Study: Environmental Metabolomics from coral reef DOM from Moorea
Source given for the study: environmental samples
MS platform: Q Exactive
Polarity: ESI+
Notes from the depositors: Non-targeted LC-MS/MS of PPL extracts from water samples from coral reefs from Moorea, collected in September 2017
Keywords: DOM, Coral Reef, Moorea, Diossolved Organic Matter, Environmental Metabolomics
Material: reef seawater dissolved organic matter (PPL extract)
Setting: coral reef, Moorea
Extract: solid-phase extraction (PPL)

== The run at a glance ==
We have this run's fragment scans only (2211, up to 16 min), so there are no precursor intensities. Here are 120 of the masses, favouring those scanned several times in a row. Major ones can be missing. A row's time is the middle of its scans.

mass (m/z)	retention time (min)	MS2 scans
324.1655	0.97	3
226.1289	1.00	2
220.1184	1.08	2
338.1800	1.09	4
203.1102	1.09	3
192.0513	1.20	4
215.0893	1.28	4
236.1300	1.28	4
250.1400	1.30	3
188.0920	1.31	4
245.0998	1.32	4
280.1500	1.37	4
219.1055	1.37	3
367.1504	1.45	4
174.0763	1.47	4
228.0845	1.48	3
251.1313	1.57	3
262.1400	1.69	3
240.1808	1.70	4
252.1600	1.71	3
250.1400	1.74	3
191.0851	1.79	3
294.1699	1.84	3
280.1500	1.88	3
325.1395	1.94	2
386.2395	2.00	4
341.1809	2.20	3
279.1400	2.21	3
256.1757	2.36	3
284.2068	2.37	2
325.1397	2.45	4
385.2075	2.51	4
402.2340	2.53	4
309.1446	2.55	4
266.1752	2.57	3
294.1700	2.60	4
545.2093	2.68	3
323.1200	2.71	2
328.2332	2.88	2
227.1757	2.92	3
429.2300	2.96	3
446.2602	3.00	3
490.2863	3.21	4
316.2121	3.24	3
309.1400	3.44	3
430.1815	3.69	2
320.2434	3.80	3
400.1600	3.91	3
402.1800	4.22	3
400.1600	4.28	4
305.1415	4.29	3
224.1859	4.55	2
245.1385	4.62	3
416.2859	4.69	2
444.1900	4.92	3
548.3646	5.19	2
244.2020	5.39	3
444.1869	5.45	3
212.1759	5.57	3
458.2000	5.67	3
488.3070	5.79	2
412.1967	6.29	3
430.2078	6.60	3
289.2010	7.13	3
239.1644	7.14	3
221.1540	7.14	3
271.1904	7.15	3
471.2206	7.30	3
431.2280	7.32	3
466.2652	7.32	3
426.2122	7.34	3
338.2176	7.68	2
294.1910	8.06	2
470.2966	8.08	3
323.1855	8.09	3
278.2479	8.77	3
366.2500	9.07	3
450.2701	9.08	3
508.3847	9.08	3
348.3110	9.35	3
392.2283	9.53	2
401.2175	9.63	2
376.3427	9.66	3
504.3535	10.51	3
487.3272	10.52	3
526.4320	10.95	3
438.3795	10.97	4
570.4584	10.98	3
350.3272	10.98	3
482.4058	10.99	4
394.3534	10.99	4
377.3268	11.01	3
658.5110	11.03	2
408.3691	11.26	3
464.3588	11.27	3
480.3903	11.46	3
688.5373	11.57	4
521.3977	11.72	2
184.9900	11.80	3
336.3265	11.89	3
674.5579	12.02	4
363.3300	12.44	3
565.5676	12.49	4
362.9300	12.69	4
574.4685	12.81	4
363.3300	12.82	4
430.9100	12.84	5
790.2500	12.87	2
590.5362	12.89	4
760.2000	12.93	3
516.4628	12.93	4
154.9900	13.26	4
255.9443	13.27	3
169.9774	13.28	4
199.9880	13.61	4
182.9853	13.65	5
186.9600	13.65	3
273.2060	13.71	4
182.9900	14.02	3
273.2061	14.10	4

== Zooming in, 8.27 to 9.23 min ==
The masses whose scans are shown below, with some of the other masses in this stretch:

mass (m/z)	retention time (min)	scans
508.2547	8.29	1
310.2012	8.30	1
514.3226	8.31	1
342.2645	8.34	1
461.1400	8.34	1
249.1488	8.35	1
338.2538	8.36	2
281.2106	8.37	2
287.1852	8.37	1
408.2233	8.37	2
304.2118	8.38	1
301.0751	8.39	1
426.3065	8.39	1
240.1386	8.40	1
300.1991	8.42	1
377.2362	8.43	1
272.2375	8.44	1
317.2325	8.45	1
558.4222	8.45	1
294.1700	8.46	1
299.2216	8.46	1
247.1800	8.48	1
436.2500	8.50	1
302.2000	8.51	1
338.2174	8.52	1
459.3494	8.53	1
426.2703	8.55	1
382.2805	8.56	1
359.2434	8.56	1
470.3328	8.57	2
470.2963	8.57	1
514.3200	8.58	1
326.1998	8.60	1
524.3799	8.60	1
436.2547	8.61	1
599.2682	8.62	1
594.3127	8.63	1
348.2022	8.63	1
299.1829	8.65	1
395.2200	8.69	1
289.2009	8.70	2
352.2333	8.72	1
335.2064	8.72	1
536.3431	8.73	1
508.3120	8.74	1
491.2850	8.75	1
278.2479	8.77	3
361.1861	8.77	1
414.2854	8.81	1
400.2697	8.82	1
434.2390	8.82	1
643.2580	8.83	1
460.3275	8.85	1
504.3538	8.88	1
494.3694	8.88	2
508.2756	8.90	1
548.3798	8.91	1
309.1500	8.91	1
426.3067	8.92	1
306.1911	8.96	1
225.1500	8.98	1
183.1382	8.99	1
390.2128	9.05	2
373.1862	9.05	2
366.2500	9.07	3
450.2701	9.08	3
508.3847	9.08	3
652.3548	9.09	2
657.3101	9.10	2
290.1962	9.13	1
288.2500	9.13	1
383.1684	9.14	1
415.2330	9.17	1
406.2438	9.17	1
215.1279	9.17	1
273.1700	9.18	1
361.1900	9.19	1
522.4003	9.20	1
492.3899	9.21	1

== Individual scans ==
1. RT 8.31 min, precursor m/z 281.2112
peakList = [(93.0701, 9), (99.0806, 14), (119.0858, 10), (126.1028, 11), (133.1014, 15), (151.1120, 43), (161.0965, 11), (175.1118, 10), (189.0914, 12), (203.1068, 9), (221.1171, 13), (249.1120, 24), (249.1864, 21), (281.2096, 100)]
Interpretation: Small ions: 151.1120 C10H15O+, 133.1014 C10H13+, 119.0858 C9H11+, 99.0806 C6H11O+, 93.0701 C7H9+. No formula scored well. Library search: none.

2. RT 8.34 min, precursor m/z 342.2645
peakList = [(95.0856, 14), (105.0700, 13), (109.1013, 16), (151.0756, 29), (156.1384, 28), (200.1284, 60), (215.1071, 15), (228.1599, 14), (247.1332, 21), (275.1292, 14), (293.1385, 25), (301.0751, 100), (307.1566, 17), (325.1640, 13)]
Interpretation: Best ion formula, uncertain: C19H36NO4+. A better scan would help confirm this. Confidence 0.80.
Assigned peaks: m/z 228.1599 C12H22NO3+ (C7H14O lost); m/z 200.1284 C10H18NO3+ (C9H18O lost); m/z 156.1384 C9H18NO+ (C10H18O3 lost); m/z 151.0756 C9H11O2+; m/z 109.1013 C8H13+; m/z 105.0700 C8H9+; m/z 95.0856 C7H11+

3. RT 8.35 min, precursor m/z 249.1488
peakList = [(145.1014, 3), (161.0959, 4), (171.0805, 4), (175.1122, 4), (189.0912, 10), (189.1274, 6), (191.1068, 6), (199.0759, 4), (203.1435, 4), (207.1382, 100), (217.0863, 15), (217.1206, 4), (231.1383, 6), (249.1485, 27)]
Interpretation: The ion is C15H21O3+. A better scan would help confirm this. Confidence 0.97.
Assigned peaks: m/z 249.1485 precursor; m/z 231.1383 C15H19O2+ (H2O lost); m/z 207.1382 C13H19O2+ (C2H2O lost); m/z 191.1068 C12H15O2+ (C3H6O lost); m/z 189.1274 C13H17O+ (C2H4O2 lost); m/z 189.0912 C12H13O2+ (C3H8O lost); m/z 171.0805 C12H11O+; m/z 161.0959 C11H13O+ (C4H8O2 lost)

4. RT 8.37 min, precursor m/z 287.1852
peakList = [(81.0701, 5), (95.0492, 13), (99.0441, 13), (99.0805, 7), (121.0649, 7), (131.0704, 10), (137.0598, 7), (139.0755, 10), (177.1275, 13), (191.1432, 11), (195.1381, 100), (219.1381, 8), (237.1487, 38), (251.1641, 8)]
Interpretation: Best ion formula, uncertain: C15H27O5+. Confidence 0.75.
Assigned peaks: m/z 251.1641 C15H23O3+ (2 H2O lost); m/z 237.1487 C14H21O3+; m/z 219.1381 C14H19O2+; m/z 195.1381 C12H19O2+ (C3H8O3 lost); m/z 191.1432 C13H19O+; m/z 177.1275 C12H17O+; m/z 139.0755 C8H11O2+ (C7H16O3 lost); m/z 137.0598 C8H9O2+; m/z 131.0704 C6H11O3+ (C9H16O2 lost); m/z 121.0649 C8H9O+; m/z 99.0805 C6H11O+ (C9H16O4 lost); m/z 99.0441 C5H7O2+ (C10H20O3 lost); m/z 95.0492 C6H7O+ (C9H20O4 lost); m/z 81.0701 C6H9+

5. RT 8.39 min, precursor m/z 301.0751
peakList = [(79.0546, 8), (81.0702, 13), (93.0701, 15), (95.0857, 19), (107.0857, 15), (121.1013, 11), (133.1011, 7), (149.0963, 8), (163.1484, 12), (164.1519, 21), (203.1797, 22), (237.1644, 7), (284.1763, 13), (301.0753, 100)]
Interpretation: Best ion formula, uncertain: C18H15NaOP+. Another ion of the same compound would help confirm this.

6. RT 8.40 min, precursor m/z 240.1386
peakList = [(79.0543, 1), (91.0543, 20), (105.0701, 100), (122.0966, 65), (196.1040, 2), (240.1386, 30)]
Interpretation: [M+H]+ of C16H17NO, probably 2-phenyl-N-(2-phenylethyl)acetamide, O=C(Cc1ccccc1)NCCc1ccccc1. Confidence 0.72.
Candidates for C16H17NO [M+H]+, with the chance of each: 2-phenyl-N-(2-phenylethyl)acetamide, O=C(Cc1ccccc1)NCCc1ccccc1, p=72%; something else, p=28%
Assigned peaks: m/z 240.1386 precursor; m/z 122.0966 C8H12N+ (*NCCc1ccccc1); m/z 105.0701 C8H9+ (*CCc1ccccc1); m/z 91.0543 C7H7+ benzyl/tropylium

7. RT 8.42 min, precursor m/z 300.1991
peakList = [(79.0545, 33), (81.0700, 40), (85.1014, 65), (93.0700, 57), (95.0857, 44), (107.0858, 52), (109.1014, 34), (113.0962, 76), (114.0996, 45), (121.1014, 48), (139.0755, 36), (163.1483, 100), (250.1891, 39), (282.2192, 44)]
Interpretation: Small ions: 163.1483 C12H19+, 139.0755 C8H11O2+, 121.1014 C9H13+, 113.0962 C7H13O+, 109.1014 C8H13+, 107.0858 C8H11+, 95.0857 C7H11+, 93.0700 C7H9+, 85.1014 C6H13+, 81.0700 C6H9+, 79.0545 C6H7+. Candidate ion formulas, none certain: C16H30NO2S+ 0.14. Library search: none.

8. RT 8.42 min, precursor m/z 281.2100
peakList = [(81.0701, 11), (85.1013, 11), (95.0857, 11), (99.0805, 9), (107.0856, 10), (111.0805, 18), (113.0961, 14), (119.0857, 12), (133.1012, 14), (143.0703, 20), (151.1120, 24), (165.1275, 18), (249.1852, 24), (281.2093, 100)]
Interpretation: Small ions: 165.1275 C11H17O+, 151.1120 C10H15O+, 143.0703 C7H11O3+, 133.1012 C10H13+, 119.0857 C9H11+, 113.0961 C7H13O+, 111.0805 C7H11O+, 107.0856 C8H11+, 99.0805 C6H11O+, 95.0857 C7H11+, 85.1013 C6H13+, 81.0701 C6H9+. No formula scored well. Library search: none.

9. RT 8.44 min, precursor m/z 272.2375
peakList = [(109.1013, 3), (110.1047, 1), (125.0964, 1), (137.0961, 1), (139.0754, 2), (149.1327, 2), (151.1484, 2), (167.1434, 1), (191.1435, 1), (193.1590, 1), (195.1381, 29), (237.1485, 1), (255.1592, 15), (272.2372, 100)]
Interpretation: Small ions: 151.1484 C11H19+, 149.1327 C11H17+, 109.1013 C8H13+. No formula scored well. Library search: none.

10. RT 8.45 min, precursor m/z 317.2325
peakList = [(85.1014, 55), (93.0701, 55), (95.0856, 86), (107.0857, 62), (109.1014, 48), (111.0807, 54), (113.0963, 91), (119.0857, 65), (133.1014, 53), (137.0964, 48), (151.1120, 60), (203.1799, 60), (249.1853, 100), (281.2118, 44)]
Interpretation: Likely formula C17H32O5 ([M+H]+, ion C17H33O5+). Confidence 0.87.
Assigned peaks: m/z 281.2118 C17H29O3+ (2 H2O lost); m/z 249.1853 C16H25O2+; m/z 203.1799 C15H23+; m/z 151.1120 C10H15O+; m/z 137.0964 C9H13O+; m/z 133.1014 C10H13+; m/z 119.0857 C9H11+; m/z 113.0963 C7H13O+; m/z 111.0807 C7H11O+; m/z 109.1014 C8H13+; m/z 107.0857 C8H11+; m/z 95.0856 C7H11+; m/z 93.0701 C7H9+; m/z 85.1014 C6H13+

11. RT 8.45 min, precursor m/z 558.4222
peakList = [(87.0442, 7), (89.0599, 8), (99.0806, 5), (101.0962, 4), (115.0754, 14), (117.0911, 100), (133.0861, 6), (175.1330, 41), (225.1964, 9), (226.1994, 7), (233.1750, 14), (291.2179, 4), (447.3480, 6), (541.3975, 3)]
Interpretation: Tentatively PPG (9), CC(O)COC(C)COC(C)COC(C)COC(C)COC(C)COC(C)COC(C)COC(C)CO (C27H56O10, [M+NH4]+). Confidence 0.65. Class: Organooxygen compounds.
Candidates for C27H56O10 [M+NH4]+, with the chance of each: PPG (9), CC(O)COC(C)COC(C)COC(C)COC(C)COC(C)COC(C)COC(C)COC(C)CO, p=65%; something else, p=35%
Assigned peaks: m/z 233.1750 C12H25O4+; m/z 175.1330 C9H19O3+; m/z 133.0861 C6H13O3+; m/z 117.0911 C6H13O2+; m/z 115.0754 C6H11O2+; m/z 99.0806 C6H11O+; m/z 89.0599 C4H9O2+; m/z 87.0442 C4H7O2+

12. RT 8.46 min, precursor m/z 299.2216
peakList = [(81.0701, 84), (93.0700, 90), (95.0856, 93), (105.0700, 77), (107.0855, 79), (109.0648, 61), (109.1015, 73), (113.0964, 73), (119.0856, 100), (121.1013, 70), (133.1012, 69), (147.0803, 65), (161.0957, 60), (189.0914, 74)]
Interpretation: Best ion formula, uncertain: C17H31O4+. Confidence 0.81.
Assigned peaks: m/z 161.0957 C11H13O+; m/z 147.0803 C10H11O+; m/z 133.1012 C10H13+; m/z 121.1013 C9H13+ (C8H18O4 lost); m/z 119.0856 C9H11+; m/z 113.0964 C7H13O+ (C10H18O3 lost); m/z 109.1015 C8H13+ (C9H18O4 lost); m/z 109.0648 C7H9O+ (C10H22O3 lost); m/z 107.0855 C8H11+ (C9H20O4 lost); m/z 105.0700 C8H9+; m/z 95.0856 C7H11+; m/z 93.0700 C7H9+; m/z 81.0701 C6H9+

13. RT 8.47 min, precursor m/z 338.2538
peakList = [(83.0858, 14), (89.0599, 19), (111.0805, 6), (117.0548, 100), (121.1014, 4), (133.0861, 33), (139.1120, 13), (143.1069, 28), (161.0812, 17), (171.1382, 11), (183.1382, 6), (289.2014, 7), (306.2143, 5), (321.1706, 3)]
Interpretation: Likely formula C16H32O6 ([M+NH4]+, ion C16H36NO6+). Confidence 0.85.
Assigned peaks: m/z 289.2014 C15H29O5+; m/z 183.1382 C11H19O2+; m/z 171.1382 C10H19O2+; m/z 161.0812 C7H13O4+; m/z 143.1069 C8H15O2+; m/z 139.1120 C9H15O+; m/z 133.0861 C6H13O3+; m/z 117.0548 C5H9O3+; m/z 111.0805 C7H11O+; m/z 89.0599 C4H9O2+; m/z 83.0858 C6H11+

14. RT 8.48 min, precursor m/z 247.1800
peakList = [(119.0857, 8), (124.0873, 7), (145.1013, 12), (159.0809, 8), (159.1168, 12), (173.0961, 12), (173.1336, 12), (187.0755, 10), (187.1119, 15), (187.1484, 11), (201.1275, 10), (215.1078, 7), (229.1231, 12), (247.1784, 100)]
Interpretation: Small ions: 159.1168 C12H15+, 145.1013 C11H13+, 119.0857 C9H11+. No formula scored well. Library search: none.

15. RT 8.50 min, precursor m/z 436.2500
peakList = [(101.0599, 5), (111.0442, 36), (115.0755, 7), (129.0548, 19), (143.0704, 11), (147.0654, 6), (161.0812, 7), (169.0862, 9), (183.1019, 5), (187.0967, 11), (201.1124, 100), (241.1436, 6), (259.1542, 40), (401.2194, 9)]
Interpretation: Small ions: 169.0862 C9H13O3+, 161.0812 C7H13O4+, 147.0654 C6H11O4+, 143.0704 C7H11O3+, 129.0548 C6H9O3+, 115.0755 C6H11O2+, 111.0442 C6H7O2+. No formula scored well. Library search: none.

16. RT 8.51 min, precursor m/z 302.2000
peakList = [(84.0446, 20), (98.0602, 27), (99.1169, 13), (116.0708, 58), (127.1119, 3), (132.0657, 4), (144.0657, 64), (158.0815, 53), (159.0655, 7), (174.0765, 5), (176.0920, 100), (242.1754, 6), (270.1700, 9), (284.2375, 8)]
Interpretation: Small ions: 99.1169 C7H15+, 98.0602 C5H8NO+, 84.0446 C4H6NO+. Often a marker: 84.0446 (glutamate or glutamine fragment); isomers are possible. No formula scored well. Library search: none.

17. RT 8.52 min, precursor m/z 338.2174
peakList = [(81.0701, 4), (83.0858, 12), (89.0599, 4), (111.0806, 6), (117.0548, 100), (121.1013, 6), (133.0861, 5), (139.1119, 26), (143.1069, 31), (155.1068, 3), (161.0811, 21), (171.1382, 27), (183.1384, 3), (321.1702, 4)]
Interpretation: Likely formula C15H28O7 ([M+NH4]+, ion C15H32NO7+). Confidence 0.90.
Assigned peaks: m/z 171.1382 C10H19O2+ (C5H13NO5 lost); m/z 161.0811 C7H13O4+ (C8H19NO3 lost); m/z 143.1069 C8H15O2+ (C7H17NO5 lost); m/z 139.1119 C9H15O+; m/z 133.0861 C6H13O3+; m/z 121.1013 C9H13+; m/z 117.0548 C5H9O3+; m/z 111.0806 C7H11O+; m/z 89.0599 C4H9O2+; m/z 83.0858 C6H11+; m/z 81.0701 C6H9+

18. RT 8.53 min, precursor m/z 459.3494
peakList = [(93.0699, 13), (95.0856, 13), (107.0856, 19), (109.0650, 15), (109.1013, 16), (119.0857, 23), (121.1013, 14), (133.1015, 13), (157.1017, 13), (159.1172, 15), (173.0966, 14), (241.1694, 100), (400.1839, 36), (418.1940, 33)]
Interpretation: Small ions: 159.1172 C12H15+, 157.1017 C12H13+, 133.1015 C10H13+, 121.1013 C9H13+, 119.0857 C9H11+, 109.1013 C8H13+, 109.0650 C7H9O+, 107.0856 C8H11+, 95.0856 C7H11+, 93.0699 C7H9+. No formula scored well. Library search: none.

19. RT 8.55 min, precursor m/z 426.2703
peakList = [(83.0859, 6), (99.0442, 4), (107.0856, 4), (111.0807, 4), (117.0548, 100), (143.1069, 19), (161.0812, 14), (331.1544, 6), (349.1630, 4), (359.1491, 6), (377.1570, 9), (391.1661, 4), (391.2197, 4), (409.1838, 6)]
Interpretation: Likely formula C19H36O9 ([M+NH4]+, ion C19H40NO9+). Confidence 0.86.
Assigned peaks: m/z 161.0812 C7H13O4+; m/z 143.1069 C8H15O2+; m/z 117.0548 C5H9O3+; m/z 111.0807 C7H11O+; m/z 107.0856 C8H11+; m/z 99.0442 C5H7O2+; m/z 83.0859 C6H11+

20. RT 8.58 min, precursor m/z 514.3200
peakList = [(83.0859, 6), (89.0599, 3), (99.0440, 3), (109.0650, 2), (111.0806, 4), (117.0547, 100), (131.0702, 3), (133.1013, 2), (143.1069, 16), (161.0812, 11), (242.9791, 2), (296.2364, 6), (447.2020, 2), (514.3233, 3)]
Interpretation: Candidate ion formulas, none certain: C27H48NO6S+ 0.86. Top candidate: [M+H]+ of C27H47NO6S. If C27H48NO6S+: fragments: 161.0812 C7H13O4+, 143.1069 C8H15O2+, 117.0547 C5H9O3+, 83.0859 C6H11+. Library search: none.

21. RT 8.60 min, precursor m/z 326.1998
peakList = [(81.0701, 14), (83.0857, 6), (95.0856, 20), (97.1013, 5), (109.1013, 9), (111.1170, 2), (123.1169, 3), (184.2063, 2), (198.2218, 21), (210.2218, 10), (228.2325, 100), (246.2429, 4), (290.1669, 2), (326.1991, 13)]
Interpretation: Likely formula C14H31NO5S ([M+H]+, ion C14H32NO5S+). Confidence 0.98. Class: Organic sulfuric acids and derivatives.
Assigned peaks: m/z 326.1991 precursor; m/z 246.2429 C14H32NO2+ (SO3 lost); m/z 228.2325 C14H30NO+ (H2O4S lost); m/z 198.2218 C13H28N+ (CH4O5S lost); m/z 109.1013 C8H13+; m/z 97.1013 C7H13+; m/z 95.0856 C7H11+; m/z 83.0857 C6H11+; m/z 81.0701 C6H9+

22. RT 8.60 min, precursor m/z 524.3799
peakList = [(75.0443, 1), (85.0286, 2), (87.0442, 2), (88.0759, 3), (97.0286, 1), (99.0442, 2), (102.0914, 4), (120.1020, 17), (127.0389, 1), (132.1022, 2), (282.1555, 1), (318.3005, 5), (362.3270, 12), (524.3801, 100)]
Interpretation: Formula only (level 4): ion C26H54NO9+; adduct uncertain.
Assigned peaks: m/z 524.3801 precursor; m/z 362.3270 C20H44NO4+ (C6H10O5 lost); m/z 318.3005 C18H40NO3+; m/z 282.1555 C11H24NO7+; m/z 127.0389 C6H7O3+; m/z 99.0442 C5H7O2+; m/z 97.0286 C5H5O2+; m/z 87.0442 C4H7O2+; m/z 85.0286 C4H5O2+; m/z 75.0443 C3H7O2+

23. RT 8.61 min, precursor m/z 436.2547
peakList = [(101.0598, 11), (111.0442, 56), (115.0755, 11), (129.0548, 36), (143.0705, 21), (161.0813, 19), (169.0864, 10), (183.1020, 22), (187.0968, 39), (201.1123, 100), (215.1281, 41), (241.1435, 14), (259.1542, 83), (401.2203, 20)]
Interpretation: [M+NH4]+ of C20H34O9; probably (AA-BD)2 linear, O=C(O)CCCCC(=O)OCCCCOC(=O)CCCCC(=O)OCCCCO or a near isomer. Confidence 0.86.
Assigned peaks: m/z 259.1542 C13H23O5+ (C7H15NO4 lost); m/z 241.1435 C13H21O4+ (C7H17NO5 lost); m/z 215.1281 C11H19O4+; m/z 201.1123 C10H17O4+; m/z 187.0968 C9H15O4+; m/z 183.1020 C10H15O3+; m/z 169.0864 C9H13O3+; m/z 161.0813 C7H13O4+; m/z 143.0705 C7H11O3+; m/z 129.0548 C6H9O3+; m/z 115.0755 C6H11O2+; m/z 111.0442 C6H7O2+; m/z 101.0598 C5H9O2+

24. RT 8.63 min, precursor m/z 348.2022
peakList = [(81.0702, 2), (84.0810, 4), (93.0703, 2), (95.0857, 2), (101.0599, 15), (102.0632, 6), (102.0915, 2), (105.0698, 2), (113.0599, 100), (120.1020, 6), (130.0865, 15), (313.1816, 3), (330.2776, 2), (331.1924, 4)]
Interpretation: Tentatively Tetraethylene glycol dimethacrylate, C=C(C)C(=O)OCCOCCOCCOCCOC(=O)C(=C)C (C16H26O7, [M+NH4]+). Confidence 0.61.
Candidates for C16H26O7 [M+NH4]+, with the chance of each: Tetraethylene glycol dimethacrylate, C=C(C)C(=O)OCCOCCOCCOCCOC(=O)C(=C)C, p=61%; something else, p=39%
Assigned peaks: m/z 113.0599 C6H9O2+; m/z 101.0599 C5H9O2+

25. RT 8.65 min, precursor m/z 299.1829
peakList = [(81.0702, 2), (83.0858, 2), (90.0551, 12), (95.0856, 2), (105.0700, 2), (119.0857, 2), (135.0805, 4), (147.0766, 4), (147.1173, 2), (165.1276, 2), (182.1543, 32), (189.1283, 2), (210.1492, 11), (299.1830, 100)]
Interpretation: The ion is C14H28NaO5+. Another ion of the same compound would help confirm this.

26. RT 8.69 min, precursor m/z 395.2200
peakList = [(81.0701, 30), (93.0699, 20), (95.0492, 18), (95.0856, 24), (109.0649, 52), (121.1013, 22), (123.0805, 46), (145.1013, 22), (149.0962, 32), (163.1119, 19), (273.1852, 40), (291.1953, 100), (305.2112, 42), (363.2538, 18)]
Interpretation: Small ions: 163.1119 C11H15O+, 149.0962 C10H13O+, 145.1013 C11H13+, 123.0805 C8H11O+, 121.1013 C9H13+, 109.0649 C7H9O+, 95.0856 C7H11+, 95.0492 C6H7O+, 93.0699 C7H9+, 81.0701 C6H9+. No formula scored well. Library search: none.

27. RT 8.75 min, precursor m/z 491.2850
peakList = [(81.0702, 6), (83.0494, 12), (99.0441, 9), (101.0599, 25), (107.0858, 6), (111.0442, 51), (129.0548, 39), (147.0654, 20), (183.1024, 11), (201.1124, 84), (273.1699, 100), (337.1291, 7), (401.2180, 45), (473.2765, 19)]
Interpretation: The ion is C24H43O10+. Confidence 1.00.
Assigned peaks: m/z 473.2765 C24H41O9+ (H2O lost); m/z 401.2180 C20H33O8+ (C4H10O2 lost); m/z 273.1699 C14H25O5+; m/z 201.1124 C10H17O4+; m/z 183.1024 C10H15O3+; m/z 147.0654 C6H11O4+; m/z 129.0548 C6H9O3+; m/z 111.0442 C6H7O2+; m/z 107.0858 C8H11+; m/z 101.0599 C5H9O2+; m/z 99.0441 C5H7O2+; m/z 83.0494 C5H7O+; m/z 81.0702 C6H9+

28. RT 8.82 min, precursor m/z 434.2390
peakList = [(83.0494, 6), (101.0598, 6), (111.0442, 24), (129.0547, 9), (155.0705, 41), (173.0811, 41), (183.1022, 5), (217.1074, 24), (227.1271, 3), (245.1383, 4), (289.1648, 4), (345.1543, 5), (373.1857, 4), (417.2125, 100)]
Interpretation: Likely formula C20H32O9 ([M+NH4]+, ion C20H36NO9+). Confidence 0.96.
Candidates for C20H32O9 [M+NH4]+, with the chance of each: O=C1CCCCC(=O)OCCOCCOC(=O)CCCCC(=O)OCCCCO1 (in silico), p=15%; something else, p=85%
Assigned peaks: m/z 417.2125 C20H33O9+ (NH3 lost); m/z 345.1543 C16H25O8+ (C4H11NO lost); m/z 245.1383 C12H21O5+ (C8H15NO4 lost); m/z 217.1074 C10H17O5+; m/z 183.1022 C10H15O3+; m/z 173.0811 C8H13O4+; m/z 155.0705 C8H11O3+; m/z 129.0547 C6H9O3+; m/z 111.0442 C6H7O2+; m/z 101.0598 C5H9O2+; m/z 83.0494 C5H7O+

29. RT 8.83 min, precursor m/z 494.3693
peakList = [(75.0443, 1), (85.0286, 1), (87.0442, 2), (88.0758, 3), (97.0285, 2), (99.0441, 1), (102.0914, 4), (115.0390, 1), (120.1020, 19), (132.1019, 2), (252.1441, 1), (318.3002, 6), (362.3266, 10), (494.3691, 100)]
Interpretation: Level 4: C25H52NO8+.
Assigned peaks: m/z 494.3691 precursor; m/z 362.3266 C20H44NO4+ (C5H8O4 lost); m/z 318.3002 C18H40NO3+ (C7H12O5 lost); m/z 252.1441 C10H22NO6+; m/z 115.0390 C5H7O3+; m/z 99.0441 C5H7O2+; m/z 97.0285 C5H5O2+; m/z 87.0442 C4H7O2+; m/z 85.0286 C4H5O2+; m/z 75.0443 C3H7O2+

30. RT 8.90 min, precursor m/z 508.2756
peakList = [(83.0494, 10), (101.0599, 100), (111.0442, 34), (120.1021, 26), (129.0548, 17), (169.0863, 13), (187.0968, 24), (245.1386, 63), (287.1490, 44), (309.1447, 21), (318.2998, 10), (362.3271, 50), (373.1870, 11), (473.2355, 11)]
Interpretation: The ion is C23H42NO11+. Confidence 0.95.
Assigned peaks: m/z 373.1870 C18H29O8+ (C5H13NO3 lost); m/z 287.1490 C14H23O6+; m/z 245.1386 C12H21O5+; m/z 187.0968 C9H15O4+; m/z 169.0863 C9H13O3+; m/z 129.0548 C6H9O3+; m/z 111.0442 C6H7O2+; m/z 101.0599 C5H9O2+; m/z 83.0494 C5H7O+

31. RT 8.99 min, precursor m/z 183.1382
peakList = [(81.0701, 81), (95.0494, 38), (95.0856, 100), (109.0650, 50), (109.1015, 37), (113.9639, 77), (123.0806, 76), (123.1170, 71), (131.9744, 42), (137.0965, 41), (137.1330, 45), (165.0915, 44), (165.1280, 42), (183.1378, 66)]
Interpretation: Likely formula C11H18O2 ([M+H]+, ion C11H19O2+). Confidence 0.73.
Assigned peaks: m/z 183.1378 precursor; m/z 165.1280 C11H17O+ (H2O lost); m/z 137.1330 C10H17+ (CH2O2 lost); m/z 137.0965 C9H13O+ (C2H6O lost); m/z 123.1170 C9H15+ (C2H4O2 lost); m/z 123.0806 C8H11O+ (C3H8O lost); m/z 109.1015 C8H13+ (C3H6O2 lost); m/z 109.0650 C7H9O+ (C4H10O lost); m/z 95.0856 C7H11+ (C4H8O2 lost); m/z 95.0494 C6H7O+ (C5H12O lost); m/z 81.0701 C6H9+ (C5H10O2 lost)

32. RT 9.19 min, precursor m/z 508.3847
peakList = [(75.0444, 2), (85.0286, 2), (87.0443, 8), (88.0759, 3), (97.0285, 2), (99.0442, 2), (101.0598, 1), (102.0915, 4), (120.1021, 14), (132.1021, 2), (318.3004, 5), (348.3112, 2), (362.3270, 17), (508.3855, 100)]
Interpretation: Neutral losses: C6H10O4 to 362.3270. Candidate ion formulas, none certain: C26H54NO8+ 0.84. If C26H54NO8+: assigned ions: 362.3270 C20H44NO4+, 348.3112 C19H42NO4+, 318.3004 C18H40NO3+, 101.0598 C5H9O2+, 99.0442 C5H7O2+, 97.0285 C5H5O2+, 87.0443 C4H7O2+, 85.0286 C4H5O2+, 75.0444 C3H7O2+. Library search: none.

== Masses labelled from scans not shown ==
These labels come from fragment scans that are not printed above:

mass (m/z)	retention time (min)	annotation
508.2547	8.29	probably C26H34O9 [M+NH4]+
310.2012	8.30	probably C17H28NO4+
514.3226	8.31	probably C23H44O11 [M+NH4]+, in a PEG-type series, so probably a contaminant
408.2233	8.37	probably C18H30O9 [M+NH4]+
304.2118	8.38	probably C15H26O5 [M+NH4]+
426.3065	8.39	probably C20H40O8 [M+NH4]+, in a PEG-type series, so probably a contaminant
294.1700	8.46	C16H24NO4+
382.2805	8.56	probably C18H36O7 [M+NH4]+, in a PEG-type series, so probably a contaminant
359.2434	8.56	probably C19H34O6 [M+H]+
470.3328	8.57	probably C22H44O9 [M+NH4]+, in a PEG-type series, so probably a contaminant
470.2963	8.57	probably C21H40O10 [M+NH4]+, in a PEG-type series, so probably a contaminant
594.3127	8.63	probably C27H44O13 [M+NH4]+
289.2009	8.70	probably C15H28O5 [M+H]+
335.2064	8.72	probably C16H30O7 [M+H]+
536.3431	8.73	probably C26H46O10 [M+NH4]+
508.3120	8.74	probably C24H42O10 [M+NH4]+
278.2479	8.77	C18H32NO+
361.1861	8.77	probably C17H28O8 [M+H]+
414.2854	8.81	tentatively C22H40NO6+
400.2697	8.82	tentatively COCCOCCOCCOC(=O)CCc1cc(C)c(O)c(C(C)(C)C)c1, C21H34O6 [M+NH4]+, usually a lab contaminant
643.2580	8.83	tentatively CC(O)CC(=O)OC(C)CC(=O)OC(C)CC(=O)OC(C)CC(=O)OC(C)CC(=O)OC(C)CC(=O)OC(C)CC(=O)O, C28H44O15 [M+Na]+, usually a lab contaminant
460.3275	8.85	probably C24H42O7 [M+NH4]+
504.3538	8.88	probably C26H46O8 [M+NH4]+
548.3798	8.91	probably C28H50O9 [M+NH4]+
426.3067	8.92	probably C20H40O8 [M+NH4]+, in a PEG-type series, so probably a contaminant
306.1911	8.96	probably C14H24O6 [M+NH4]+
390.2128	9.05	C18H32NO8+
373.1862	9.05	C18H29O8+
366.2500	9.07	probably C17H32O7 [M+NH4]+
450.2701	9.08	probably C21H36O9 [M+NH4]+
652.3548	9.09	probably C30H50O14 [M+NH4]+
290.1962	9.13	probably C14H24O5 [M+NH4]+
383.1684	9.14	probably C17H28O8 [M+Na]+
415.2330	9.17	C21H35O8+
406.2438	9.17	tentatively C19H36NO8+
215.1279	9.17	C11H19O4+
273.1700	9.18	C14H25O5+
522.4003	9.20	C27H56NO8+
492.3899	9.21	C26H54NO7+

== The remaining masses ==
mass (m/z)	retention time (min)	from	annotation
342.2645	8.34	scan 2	tentatively C19H36NO4+
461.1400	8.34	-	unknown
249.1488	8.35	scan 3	probably C15H21O3+
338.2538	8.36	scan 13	probably C16H32O6 [M+NH4]+, in a PEG-type series, so probably a contaminant
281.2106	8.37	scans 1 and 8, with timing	probably [M+H-2H2O]+ of the molecule that gives 317.2325 (C17H32O5)
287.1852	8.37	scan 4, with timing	probably [M+H]+ of the molecule that gives 304.2118 (C15H26O5)
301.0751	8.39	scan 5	tentatively C18H15NaOP+
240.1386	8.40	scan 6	likely 2-phenyl-N-(2-phenylethyl)acetamide, C16H17NO [M+H]+
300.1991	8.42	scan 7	unknown
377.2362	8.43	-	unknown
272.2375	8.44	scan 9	unknown
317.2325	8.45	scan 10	probably C17H32O5 [M+H]+
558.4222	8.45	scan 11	tentatively PPG (9), C27H56O10 [M+NH4]+, usually a lab contaminant
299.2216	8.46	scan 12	tentatively C17H31O4+
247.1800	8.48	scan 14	unknown
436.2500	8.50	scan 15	unknown
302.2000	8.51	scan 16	unknown
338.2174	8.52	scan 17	probably C15H28O7 [M+NH4]+, in a PEG-type series, so probably a contaminant
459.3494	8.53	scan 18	unknown
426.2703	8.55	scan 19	probably C19H36O9 [M+NH4]+, in a PEG-type series, so probably a contaminant
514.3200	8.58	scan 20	unknown
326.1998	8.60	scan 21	probably C14H31NO5S [M+H]+
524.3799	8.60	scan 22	C26H54NO9+
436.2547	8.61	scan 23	likely (AA-BD)2 linear or an isomer, C20H34O9 [M+NH4]+, usually a lab contaminant
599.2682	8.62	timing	probably [M+Na]+ of the molecule that gives 594.3127 (C27H44O13)
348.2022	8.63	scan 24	tentatively Tetraethylene glycol dimethacrylate, C16H26O7 [M+NH4]+, usually a lab contaminant
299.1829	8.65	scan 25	probably C14H28NaO5+
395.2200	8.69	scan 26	unknown
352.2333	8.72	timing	probably [M+NH4]+ of the molecule that gives 335.2064 (C16H30O7)
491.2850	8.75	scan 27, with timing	probably [M+H]+ of the molecule that gives 508.3120 (C24H42O10)
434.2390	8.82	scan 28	probably C20H32O9 [M+NH4]+
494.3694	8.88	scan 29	C25H52NO8+
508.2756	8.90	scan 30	C23H42NO11+
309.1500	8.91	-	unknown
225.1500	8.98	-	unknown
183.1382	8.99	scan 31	probably C11H18O2 [M+H]+
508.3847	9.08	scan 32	unknown
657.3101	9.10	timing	probably [M+Na]+ of the molecule that gives 652.3548 (C30H50O14)
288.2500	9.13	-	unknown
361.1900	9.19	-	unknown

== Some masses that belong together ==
- At 8.38 min, 2 masses probably come from one molecule, C15H26O5: 304.2118 [M+NH4]+ and 287.1852 [M+H]+.
- At 8.45 min, 2 masses probably come from one molecule, C17H32O5: 317.2325 [M+H]+ and 281.2106 [M+H-2H2O]+.
- At 8.63 min, 2 masses probably come from one molecule, C27H44O13: 594.3127 [M+NH4]+ and 599.2682 [M+Na]+.
- At 8.72 min, 2 masses probably come from one molecule, C16H30O7: 335.2064 [M+H]+ and 352.2333 [M+NH4]+.
- At 8.74 min, 2 masses probably come from one molecule, C24H42O10: 508.3120 [M+NH4]+ and 491.2850 [M+H]+.
- At 9.09 min, 2 masses probably come from one molecule, C30H50O14: 652.3548 [M+NH4]+ and 657.3101 [M+Na]+.